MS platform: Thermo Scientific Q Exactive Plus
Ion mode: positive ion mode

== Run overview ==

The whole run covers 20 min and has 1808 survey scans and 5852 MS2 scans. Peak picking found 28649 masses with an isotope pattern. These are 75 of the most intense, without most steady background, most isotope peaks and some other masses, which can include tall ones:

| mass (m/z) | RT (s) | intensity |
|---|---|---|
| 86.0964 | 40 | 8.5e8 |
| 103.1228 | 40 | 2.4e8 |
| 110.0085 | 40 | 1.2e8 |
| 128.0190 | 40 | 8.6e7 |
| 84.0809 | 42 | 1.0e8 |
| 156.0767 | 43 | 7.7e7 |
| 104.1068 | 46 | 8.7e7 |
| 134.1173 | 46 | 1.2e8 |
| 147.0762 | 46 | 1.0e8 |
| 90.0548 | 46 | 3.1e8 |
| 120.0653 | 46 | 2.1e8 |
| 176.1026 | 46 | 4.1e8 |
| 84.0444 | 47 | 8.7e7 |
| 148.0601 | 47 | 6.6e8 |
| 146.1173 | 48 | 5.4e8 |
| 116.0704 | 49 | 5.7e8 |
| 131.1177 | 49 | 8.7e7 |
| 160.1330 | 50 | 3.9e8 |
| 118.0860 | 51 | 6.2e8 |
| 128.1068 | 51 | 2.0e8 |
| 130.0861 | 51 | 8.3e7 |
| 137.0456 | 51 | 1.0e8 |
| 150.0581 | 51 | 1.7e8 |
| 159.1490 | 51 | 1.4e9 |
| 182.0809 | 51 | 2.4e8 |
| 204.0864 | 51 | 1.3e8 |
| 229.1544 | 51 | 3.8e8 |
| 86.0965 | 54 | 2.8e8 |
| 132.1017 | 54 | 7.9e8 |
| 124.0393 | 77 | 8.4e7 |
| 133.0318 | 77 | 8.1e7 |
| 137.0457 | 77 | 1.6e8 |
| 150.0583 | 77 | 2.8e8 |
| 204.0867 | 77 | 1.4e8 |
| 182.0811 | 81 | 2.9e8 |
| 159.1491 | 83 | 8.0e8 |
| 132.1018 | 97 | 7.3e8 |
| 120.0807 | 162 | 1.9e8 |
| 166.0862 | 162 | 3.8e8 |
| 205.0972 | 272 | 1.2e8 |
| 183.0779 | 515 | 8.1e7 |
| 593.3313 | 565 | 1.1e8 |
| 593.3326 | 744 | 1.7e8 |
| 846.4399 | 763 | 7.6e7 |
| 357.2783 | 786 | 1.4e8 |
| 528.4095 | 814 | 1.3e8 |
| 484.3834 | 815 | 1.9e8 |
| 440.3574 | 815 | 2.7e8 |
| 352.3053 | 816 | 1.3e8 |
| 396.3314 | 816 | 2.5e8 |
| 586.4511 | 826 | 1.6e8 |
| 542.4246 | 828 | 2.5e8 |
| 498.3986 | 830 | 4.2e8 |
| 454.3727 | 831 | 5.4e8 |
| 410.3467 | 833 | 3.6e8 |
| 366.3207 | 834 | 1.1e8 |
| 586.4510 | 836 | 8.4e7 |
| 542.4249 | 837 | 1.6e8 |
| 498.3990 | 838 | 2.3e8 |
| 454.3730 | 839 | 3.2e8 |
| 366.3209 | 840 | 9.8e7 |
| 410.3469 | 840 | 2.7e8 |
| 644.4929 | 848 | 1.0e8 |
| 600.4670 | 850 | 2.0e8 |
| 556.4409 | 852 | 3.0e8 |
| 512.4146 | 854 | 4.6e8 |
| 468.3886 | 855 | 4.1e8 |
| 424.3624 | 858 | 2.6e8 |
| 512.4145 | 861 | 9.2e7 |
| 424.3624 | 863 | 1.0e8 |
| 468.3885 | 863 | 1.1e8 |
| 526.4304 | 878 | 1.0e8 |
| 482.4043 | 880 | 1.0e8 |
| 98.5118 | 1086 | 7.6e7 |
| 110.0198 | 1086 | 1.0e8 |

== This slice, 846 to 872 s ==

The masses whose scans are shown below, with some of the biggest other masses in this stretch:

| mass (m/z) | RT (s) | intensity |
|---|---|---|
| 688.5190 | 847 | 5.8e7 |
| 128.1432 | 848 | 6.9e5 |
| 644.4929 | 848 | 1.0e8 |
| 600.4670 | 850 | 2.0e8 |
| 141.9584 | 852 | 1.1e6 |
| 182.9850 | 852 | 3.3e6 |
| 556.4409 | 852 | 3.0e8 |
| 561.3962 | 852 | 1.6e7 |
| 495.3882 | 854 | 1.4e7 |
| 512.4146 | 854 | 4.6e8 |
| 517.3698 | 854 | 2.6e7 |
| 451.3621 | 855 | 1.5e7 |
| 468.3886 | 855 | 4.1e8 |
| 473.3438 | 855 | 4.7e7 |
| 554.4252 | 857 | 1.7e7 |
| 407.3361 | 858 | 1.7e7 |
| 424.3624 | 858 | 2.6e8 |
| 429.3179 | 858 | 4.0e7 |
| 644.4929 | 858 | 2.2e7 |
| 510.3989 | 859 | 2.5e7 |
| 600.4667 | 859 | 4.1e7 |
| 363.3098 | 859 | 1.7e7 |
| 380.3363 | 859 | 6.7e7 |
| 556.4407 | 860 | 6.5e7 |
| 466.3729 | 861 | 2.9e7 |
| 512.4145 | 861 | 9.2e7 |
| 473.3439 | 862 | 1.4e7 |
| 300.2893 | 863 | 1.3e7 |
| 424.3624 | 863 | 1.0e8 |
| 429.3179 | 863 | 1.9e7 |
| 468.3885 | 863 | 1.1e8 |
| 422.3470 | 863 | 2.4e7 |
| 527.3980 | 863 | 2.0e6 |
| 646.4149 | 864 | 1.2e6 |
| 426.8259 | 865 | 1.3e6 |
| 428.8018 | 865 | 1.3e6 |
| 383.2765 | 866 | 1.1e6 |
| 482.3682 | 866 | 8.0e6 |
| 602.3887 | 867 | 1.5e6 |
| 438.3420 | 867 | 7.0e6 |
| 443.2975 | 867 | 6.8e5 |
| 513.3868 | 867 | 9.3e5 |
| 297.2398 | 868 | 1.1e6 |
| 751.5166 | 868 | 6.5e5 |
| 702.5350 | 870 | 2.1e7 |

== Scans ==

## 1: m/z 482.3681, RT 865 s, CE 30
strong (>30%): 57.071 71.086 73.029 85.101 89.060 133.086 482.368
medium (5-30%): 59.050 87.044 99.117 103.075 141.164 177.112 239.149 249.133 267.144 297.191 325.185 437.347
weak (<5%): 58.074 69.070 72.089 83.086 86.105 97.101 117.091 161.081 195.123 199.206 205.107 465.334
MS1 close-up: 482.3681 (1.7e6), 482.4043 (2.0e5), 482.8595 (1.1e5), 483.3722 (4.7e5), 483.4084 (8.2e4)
C24H52NO8+; most likely C24H48O8 as [M+NH4]+. No structure assigned. Estimated probability 0.78.
Fragment ions:
- 482.368 C24H52NO8+ precursor
- 437.347 C23H49O7+
- 325.185 C14H29O8+
- 297.191 C13H29O7+
- 267.144 C11H23O7+
- 249.133 C11H21O6+
- 239.149 C10H23O6+
- 205.107 C9H17O5+
- 177.112 C8H17O4+
- 141.164 C10H21+
- 133.086 C6H13O3+
- 103.075 C5H11O2+
- 99.117 C7H15+
- 89.060 C4H9O2+
- 87.044 C4H7O2+
- 85.101 C6H13+
- 73.029 C3H5O2+
- 71.086 C5H11+
- 69.070 C5H9+
- 59.050 C3H7O+
- 57.071 C4H9+

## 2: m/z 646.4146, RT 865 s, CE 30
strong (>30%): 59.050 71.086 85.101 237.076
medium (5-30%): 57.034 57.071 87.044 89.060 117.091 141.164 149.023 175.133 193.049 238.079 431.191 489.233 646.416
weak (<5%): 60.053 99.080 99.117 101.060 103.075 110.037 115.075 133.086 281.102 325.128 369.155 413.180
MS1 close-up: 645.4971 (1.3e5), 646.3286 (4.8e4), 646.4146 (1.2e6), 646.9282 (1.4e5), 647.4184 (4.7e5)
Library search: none. Formula: undetermined. Small ions: 141.164 C10H21+, 117.091 C6H13O2+, 89.060 C4H9O2+, 87.044 C4H7O2+, 85.101 C6H13+, 71.086 C5H11+, 59.050 C3H7O+, 57.071 C4H9+, 57.034 C3H5O+.

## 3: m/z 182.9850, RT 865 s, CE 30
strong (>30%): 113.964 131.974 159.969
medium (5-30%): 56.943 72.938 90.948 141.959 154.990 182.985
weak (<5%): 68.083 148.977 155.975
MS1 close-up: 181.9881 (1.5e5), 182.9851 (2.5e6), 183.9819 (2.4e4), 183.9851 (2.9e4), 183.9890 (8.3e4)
Reads as inorganic or metal-containing ion. Estimated probability 0.80.

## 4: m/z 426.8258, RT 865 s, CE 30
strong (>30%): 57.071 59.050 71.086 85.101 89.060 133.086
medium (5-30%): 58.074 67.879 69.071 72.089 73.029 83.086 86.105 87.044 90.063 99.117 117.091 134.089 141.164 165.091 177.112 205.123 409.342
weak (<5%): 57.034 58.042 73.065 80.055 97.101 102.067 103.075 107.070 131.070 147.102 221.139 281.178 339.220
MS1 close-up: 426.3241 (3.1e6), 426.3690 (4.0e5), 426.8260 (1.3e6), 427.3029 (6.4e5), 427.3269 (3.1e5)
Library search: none. Formula: undetermined. Small ions: 165.091 C10H13O2+, 141.164 C10H21+, 133.086 C6H13O3+, 117.091 C6H13O2+, 99.117 C7H15+, 89.060 C4H9O2+, 87.044 C4H7O2+, 85.101 C6H13+, 83.086 C6H11+, 73.029 C3H5O2+, 71.086 C5H11+, 59.050 C3H7O+, 57.071 C4H9+. Possible markers: 133.086 (polyethylene glycol unit), 89.060 (polyethylene glycol unit). The spectrum may be mixed.

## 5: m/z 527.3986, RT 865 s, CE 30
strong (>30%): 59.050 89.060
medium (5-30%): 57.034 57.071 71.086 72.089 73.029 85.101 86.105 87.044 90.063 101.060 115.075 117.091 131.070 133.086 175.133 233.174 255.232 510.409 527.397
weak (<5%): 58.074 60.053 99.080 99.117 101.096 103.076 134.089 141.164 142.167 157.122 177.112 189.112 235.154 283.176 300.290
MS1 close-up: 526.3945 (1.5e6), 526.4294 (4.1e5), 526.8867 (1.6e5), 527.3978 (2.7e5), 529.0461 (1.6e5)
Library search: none. Formula: undetermined. Small ions: 133.086 C6H13O3+, 131.070 C6H11O3+, 117.091 C6H13O2+, 115.075 C6H11O2+, 101.060 C5H9O2+, 89.060 C4H9O2+, 87.044 C4H7O2+, 85.101 C6H13+, 73.029 C3H5O2+, 71.086 C5H11+, 59.050 C3H7O+, 57.071 C4H9+. Possible markers: 89.060 (polyethylene glycol unit). The spectrum may be mixed.

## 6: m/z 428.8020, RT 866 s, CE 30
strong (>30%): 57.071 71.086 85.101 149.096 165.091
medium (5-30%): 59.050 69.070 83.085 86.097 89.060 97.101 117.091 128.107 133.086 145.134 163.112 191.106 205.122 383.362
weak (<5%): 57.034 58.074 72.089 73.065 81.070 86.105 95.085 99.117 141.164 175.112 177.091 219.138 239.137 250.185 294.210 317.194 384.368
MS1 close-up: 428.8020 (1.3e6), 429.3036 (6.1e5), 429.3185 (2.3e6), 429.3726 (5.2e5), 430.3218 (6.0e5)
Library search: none. Formula: undetermined. Small ions: 163.112 C11H15O+, 149.096 C10H13O+, 145.134 C7H17N2O+, 128.107 C7H14NO+, 117.091 C6H13O2+, 97.101 C7H13+, 89.060 C4H9O2+, 86.097 C5H12N+, 85.101 C6H13+, 83.085 C6H11+, 71.086 C5H11+, 69.070 C5H9+, 59.050 C3H7O+, 57.071 C4H9+. The spectrum may be mixed.

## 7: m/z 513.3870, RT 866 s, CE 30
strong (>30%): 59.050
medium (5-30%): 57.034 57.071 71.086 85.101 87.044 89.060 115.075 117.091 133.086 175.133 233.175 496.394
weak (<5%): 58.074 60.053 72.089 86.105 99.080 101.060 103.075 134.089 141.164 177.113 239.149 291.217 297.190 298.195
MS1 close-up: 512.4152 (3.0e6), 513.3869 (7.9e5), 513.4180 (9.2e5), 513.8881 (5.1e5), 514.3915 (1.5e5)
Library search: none. Formula: undetermined. Small ions: 133.086 C6H13O3+, 117.091 C6H13O2+, 115.075 C6H11O2+, 89.060 C4H9O2+, 87.044 C4H7O2+, 85.101 C6H13+, 71.086 C5H11+, 59.050 C3H7O+, 57.071 C4H9+, 57.034 C3H5O+. The spectrum may be mixed.

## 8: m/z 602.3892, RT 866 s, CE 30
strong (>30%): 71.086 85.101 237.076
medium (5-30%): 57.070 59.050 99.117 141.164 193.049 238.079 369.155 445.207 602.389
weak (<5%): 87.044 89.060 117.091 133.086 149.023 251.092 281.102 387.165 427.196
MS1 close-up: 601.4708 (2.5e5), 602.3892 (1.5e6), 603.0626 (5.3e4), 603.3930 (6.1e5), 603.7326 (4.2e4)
Ion formula probably C31H56NO10+. Estimated probability 0.54.
Fragment ions:
- 602.389 C31H56NO10+ precursor
- 445.207 C21H33O10+
- 387.165 C18H27O9+
- 237.076 C12H13O5+
- 193.049 C10H9O4+
- 149.023 C8H5O3+
- 141.164 C10H21+
- 99.117 C7H15+
- 89.060 C4H9O2+
- 85.101 C6H13+
- 71.086 C5H11+
- 59.050 C3H7O+
- 57.070 C4H9+

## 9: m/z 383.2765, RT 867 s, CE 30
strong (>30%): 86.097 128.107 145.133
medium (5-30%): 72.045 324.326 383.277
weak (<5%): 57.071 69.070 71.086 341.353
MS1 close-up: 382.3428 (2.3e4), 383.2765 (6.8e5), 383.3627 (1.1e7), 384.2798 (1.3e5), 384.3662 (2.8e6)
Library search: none. Ranked ion formulas (unconfirmed): C18H35N6O3+, score 0.46; C17H39N2O7+, score 0.09. Small ions: 145.133 C7H17N2O+, 128.107 C7H14NO+, 86.097 C5H12N+, 72.045 C3H6NO+. Possible markers: 86.097 (leucine or isoleucine immonium). The spectrum may be mixed.

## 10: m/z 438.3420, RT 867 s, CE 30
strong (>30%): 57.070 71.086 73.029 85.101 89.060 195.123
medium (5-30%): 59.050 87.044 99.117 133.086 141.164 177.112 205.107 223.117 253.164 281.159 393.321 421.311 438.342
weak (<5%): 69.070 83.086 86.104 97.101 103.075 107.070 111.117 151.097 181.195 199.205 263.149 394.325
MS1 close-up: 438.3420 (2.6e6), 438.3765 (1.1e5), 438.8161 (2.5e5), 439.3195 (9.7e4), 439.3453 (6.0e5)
C22H48NO7+; most likely C22H44O7 as [M+NH4]+. No structure assigned. Estimated probability 0.76.
Fragment ions:
- 438.342 C22H48NO7+ precursor
- 393.321 C21H45O6+
- 281.159 C12H25O7+
- 253.164 C11H25O6+
- 223.117 C9H19O6+
- 205.107 C9H17O5+
- 195.123 C8H19O5+
- 177.112 C8H17O4+
- 141.164 C10H21+
- 133.086 C6H13O3+
- 99.117 C7H15+
- 89.060 C4H9O2+
- 87.044 C4H7O2+
- 85.101 C6H13+
- 83.086 C6H11+
- 73.029 C3H5O2+
- 71.086 C5H11+
- 69.070 C5H9+
- 59.050 C3H7O+
- 57.070 C4H9+

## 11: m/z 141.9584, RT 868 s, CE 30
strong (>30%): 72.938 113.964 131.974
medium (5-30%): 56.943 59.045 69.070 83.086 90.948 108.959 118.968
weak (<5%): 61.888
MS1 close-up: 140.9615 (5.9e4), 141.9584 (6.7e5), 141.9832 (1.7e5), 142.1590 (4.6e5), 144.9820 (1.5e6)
Reads as inorganic or metal-containing ion. Estimated probability 0.80. The spectrum may be mixed.

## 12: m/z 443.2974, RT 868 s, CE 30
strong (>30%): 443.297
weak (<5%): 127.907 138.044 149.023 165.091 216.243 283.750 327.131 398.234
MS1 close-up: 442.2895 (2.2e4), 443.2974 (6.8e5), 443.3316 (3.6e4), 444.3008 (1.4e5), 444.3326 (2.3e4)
Appears at about the same time as scan 10, and the two masses fit one molecule, C22H44O7, as [M+NH4]+ there and [M+Na]+ here. That would make the ion C22H44NaO7+.

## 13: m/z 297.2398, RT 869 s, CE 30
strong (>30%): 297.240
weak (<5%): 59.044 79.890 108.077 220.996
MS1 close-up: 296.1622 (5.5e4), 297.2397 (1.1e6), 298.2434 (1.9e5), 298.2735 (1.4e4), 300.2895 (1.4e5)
The ion is C16H34NaO3+. Another ion of the same compound would help confirm this.

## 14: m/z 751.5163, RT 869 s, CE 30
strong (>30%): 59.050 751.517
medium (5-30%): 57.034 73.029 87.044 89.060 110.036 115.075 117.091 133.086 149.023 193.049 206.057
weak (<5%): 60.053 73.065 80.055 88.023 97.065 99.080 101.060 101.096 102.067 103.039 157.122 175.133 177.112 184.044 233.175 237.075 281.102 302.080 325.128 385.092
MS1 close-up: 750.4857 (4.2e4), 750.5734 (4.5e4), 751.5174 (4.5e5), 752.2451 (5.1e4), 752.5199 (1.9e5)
Ion formula probably C37H76NaO13+. Another ion of the same compound would help confirm this. Estimated probability 0.59.
Fragment ions:
- 751.517 C37H76NaO13+ precursor
- 237.075 C12H13O5+
- 193.049 C10H9O4+
- 177.112 C8H17O4+
- 175.133 C9H19O3+
- 149.023 C8H5O3+
- 133.086 C6H13O3+
- 117.091 C6H13O2+
- 115.075 C6H11O2+
- 110.036 C6H6O2+•
- 101.060 C5H9O2+
- 99.080 C6H11O+
- 89.060 C4H9O2+
- 87.044 C4H7O2+
- 73.065 C4H9O+
- 73.029 C3H5O2+
- 59.050 C3H7O+
- 57.034 C3H5O+

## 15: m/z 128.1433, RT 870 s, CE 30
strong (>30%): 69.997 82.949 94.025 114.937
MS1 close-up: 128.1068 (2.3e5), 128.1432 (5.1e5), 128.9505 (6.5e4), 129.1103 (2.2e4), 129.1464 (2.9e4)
Ion formula probably C8H18N+. Some main peaks are unassigned, so the spectrum may be mixed.

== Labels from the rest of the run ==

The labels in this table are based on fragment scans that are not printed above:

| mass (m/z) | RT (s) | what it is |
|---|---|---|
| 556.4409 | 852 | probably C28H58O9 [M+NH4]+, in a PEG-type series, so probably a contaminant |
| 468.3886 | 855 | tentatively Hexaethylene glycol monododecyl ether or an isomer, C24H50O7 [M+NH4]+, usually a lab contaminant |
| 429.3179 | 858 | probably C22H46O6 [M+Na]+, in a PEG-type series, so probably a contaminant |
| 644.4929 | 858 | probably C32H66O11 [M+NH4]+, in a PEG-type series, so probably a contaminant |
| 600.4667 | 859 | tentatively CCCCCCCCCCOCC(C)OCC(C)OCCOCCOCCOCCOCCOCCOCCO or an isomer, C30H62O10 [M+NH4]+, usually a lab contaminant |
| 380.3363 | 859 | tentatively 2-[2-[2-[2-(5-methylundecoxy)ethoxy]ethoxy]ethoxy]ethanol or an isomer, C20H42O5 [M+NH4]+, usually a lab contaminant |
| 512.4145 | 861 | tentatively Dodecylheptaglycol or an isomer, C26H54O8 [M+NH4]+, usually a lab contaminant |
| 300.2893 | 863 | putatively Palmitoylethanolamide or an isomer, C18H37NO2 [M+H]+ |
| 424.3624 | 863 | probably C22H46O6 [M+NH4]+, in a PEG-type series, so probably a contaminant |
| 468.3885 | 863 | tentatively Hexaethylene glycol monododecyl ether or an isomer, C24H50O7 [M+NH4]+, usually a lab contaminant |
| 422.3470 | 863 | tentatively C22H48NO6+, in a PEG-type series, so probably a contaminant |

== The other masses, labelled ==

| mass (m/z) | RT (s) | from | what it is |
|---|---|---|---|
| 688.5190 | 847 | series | probably a PEG-type polymer or detergent, one of a series 44.026 Da apart in neutral mass |
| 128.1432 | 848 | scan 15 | tentatively C8H18N+ (the spectrum may be mixed) |
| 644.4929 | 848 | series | probably a PEG-type polymer or detergent, one of a series 44.026 Da apart in neutral mass |
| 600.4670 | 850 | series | probably a PEG-type polymer or detergent, one of a series 44.026 Da apart in neutral mass |
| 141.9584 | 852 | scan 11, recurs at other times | probably an inorganic or metal-containing ion (perhaps background, or a peak's tail) |
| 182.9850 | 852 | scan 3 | probably an inorganic or metal-containing ion |
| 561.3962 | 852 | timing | probably [M+Na]+ of the molecule that gives 556.4409 (C28H58O9), in a PEG-type series, so probably a contaminant |
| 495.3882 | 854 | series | probably a PEG-type polymer or detergent, one of a series 44.026 Da apart in neutral mass |
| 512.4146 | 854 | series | probably a PEG-type polymer or detergent, one of a series 44.026 Da apart in neutral mass |
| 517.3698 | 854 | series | probably a PEG-type polymer or detergent, one of a series 44.026 Da apart in neutral mass |
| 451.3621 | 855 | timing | probably [M+H]+ of the molecule that gives 468.3886 (tentatively Hexaethylene glycol monododecyl ether or an isomer), usually a lab contaminant |
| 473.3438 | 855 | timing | probably [M+Na]+ of the molecule that gives 468.3886 (tentatively Hexaethylene glycol monododecyl ether or an isomer), usually a lab contaminant |
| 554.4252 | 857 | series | probably a PEG-type polymer or detergent, one of a series 44.026 Da apart in neutral mass |
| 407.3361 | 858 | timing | probably [M+H]+ of the molecule that gives 429.3179 (C22H46O6), in a PEG-type series, so probably a contaminant |
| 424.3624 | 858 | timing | probably [M+NH4]+ of the molecule that gives 429.3179 (C22H46O6), in a PEG-type series, so probably a contaminant |
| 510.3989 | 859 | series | probably a PEG-type polymer or detergent, one of a series 44.026 Da apart in neutral mass |
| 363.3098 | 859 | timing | probably [M+H]+ of the molecule that gives 380.3363 (C20H42O5), usually a lab contaminant |
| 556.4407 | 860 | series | probably a PEG-type polymer or detergent, one of a series 44.026 Da apart in neutral mass |
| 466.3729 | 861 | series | probably a PEG-type polymer or detergent, one of a series 44.026 Da apart in neutral mass |
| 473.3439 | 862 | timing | probably [M+Na]+ of the molecule that gives 468.3885 (tentatively Hexaethylene glycol monododecyl ether or an isomer), usually a lab contaminant |
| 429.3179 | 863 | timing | probably [M+Na]+ of the molecule that gives 424.3624 (C22H46O6), in a PEG-type series, so probably a contaminant |
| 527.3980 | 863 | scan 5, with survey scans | probably an isotope peak of 526.3939 |
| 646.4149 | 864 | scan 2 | unassigned |
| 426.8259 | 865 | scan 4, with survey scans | probably an isotope peak of 426.3239 |
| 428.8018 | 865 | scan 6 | unassigned |
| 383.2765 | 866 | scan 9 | unassigned |
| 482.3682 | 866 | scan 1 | probably C24H48O8 [M+NH4]+, in a PEG-type series, so probably a contaminant |
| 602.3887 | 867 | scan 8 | tentatively C31H56NO10+ |
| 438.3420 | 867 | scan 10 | probably C22H44O7 [M+NH4]+, in a PEG-type series, so probably a contaminant |
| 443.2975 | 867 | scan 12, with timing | probably [M+Na]+ of the molecule that gives 438.3420 (C22H44O7), in a PEG-type series, so probably a contaminant |
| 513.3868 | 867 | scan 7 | unassigned |
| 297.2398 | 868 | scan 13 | probably C16H34NaO3+ |
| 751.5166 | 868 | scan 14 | tentatively C37H76NaO13+ |
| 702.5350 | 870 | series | probably a PEG-type polymer or detergent, one of a series 44.026 Da apart in neutral mass |

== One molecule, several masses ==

- At 852 s, 2 masses probably come from one molecule, C28H58O9, in a PEG-type series, so probably a contaminant: 556.4409 [M+NH4]+ and 561.3962 [M+Na]+.
- At 855 s, 3 masses probably come from one molecule, tentatively Hexaethylene glycol monododecyl ether or an isomer (C24H50O7), usually a lab contaminant: 468.3886 [M+NH4]+, 451.3621 [M+H]+ and 473.3438 [M+Na]+.
- At 858 s, 3 masses probably come from one molecule, C22H46O6, in a PEG-type series, so probably a contaminant: 429.3179 [M+Na]+, 407.3361 [M+H]+ and 424.3624 [M+NH4]+.
- At 859 s, 2 masses probably come from one molecule, tentatively 2-[2-[2-[2-(5-methylundecoxy)ethoxy]ethoxy]ethoxy]ethanol or an isomer (C20H42O5), usually a lab contaminant: 380.3363 [M+NH4]+ and 363.3098 [M+H]+.
- At 863 s, 2 masses probably come from one molecule, tentatively Hexaethylene glycol monododecyl ether or an isomer (C24H50O7), usually a lab contaminant: 468.3885 [M+NH4]+ and 473.3439 [M+Na]+.
- At 863 s, 2 masses probably come from one molecule, C22H46O6, in a PEG-type series, so probably a contaminant: 424.3624 [M+NH4]+ and 429.3179 [M+Na]+.
- At 867 s, 2 masses probably come from one molecule, C22H44O7, in a PEG-type series, so probably a contaminant: 438.3420 [M+NH4]+ and 443.2975 [M+Na]+.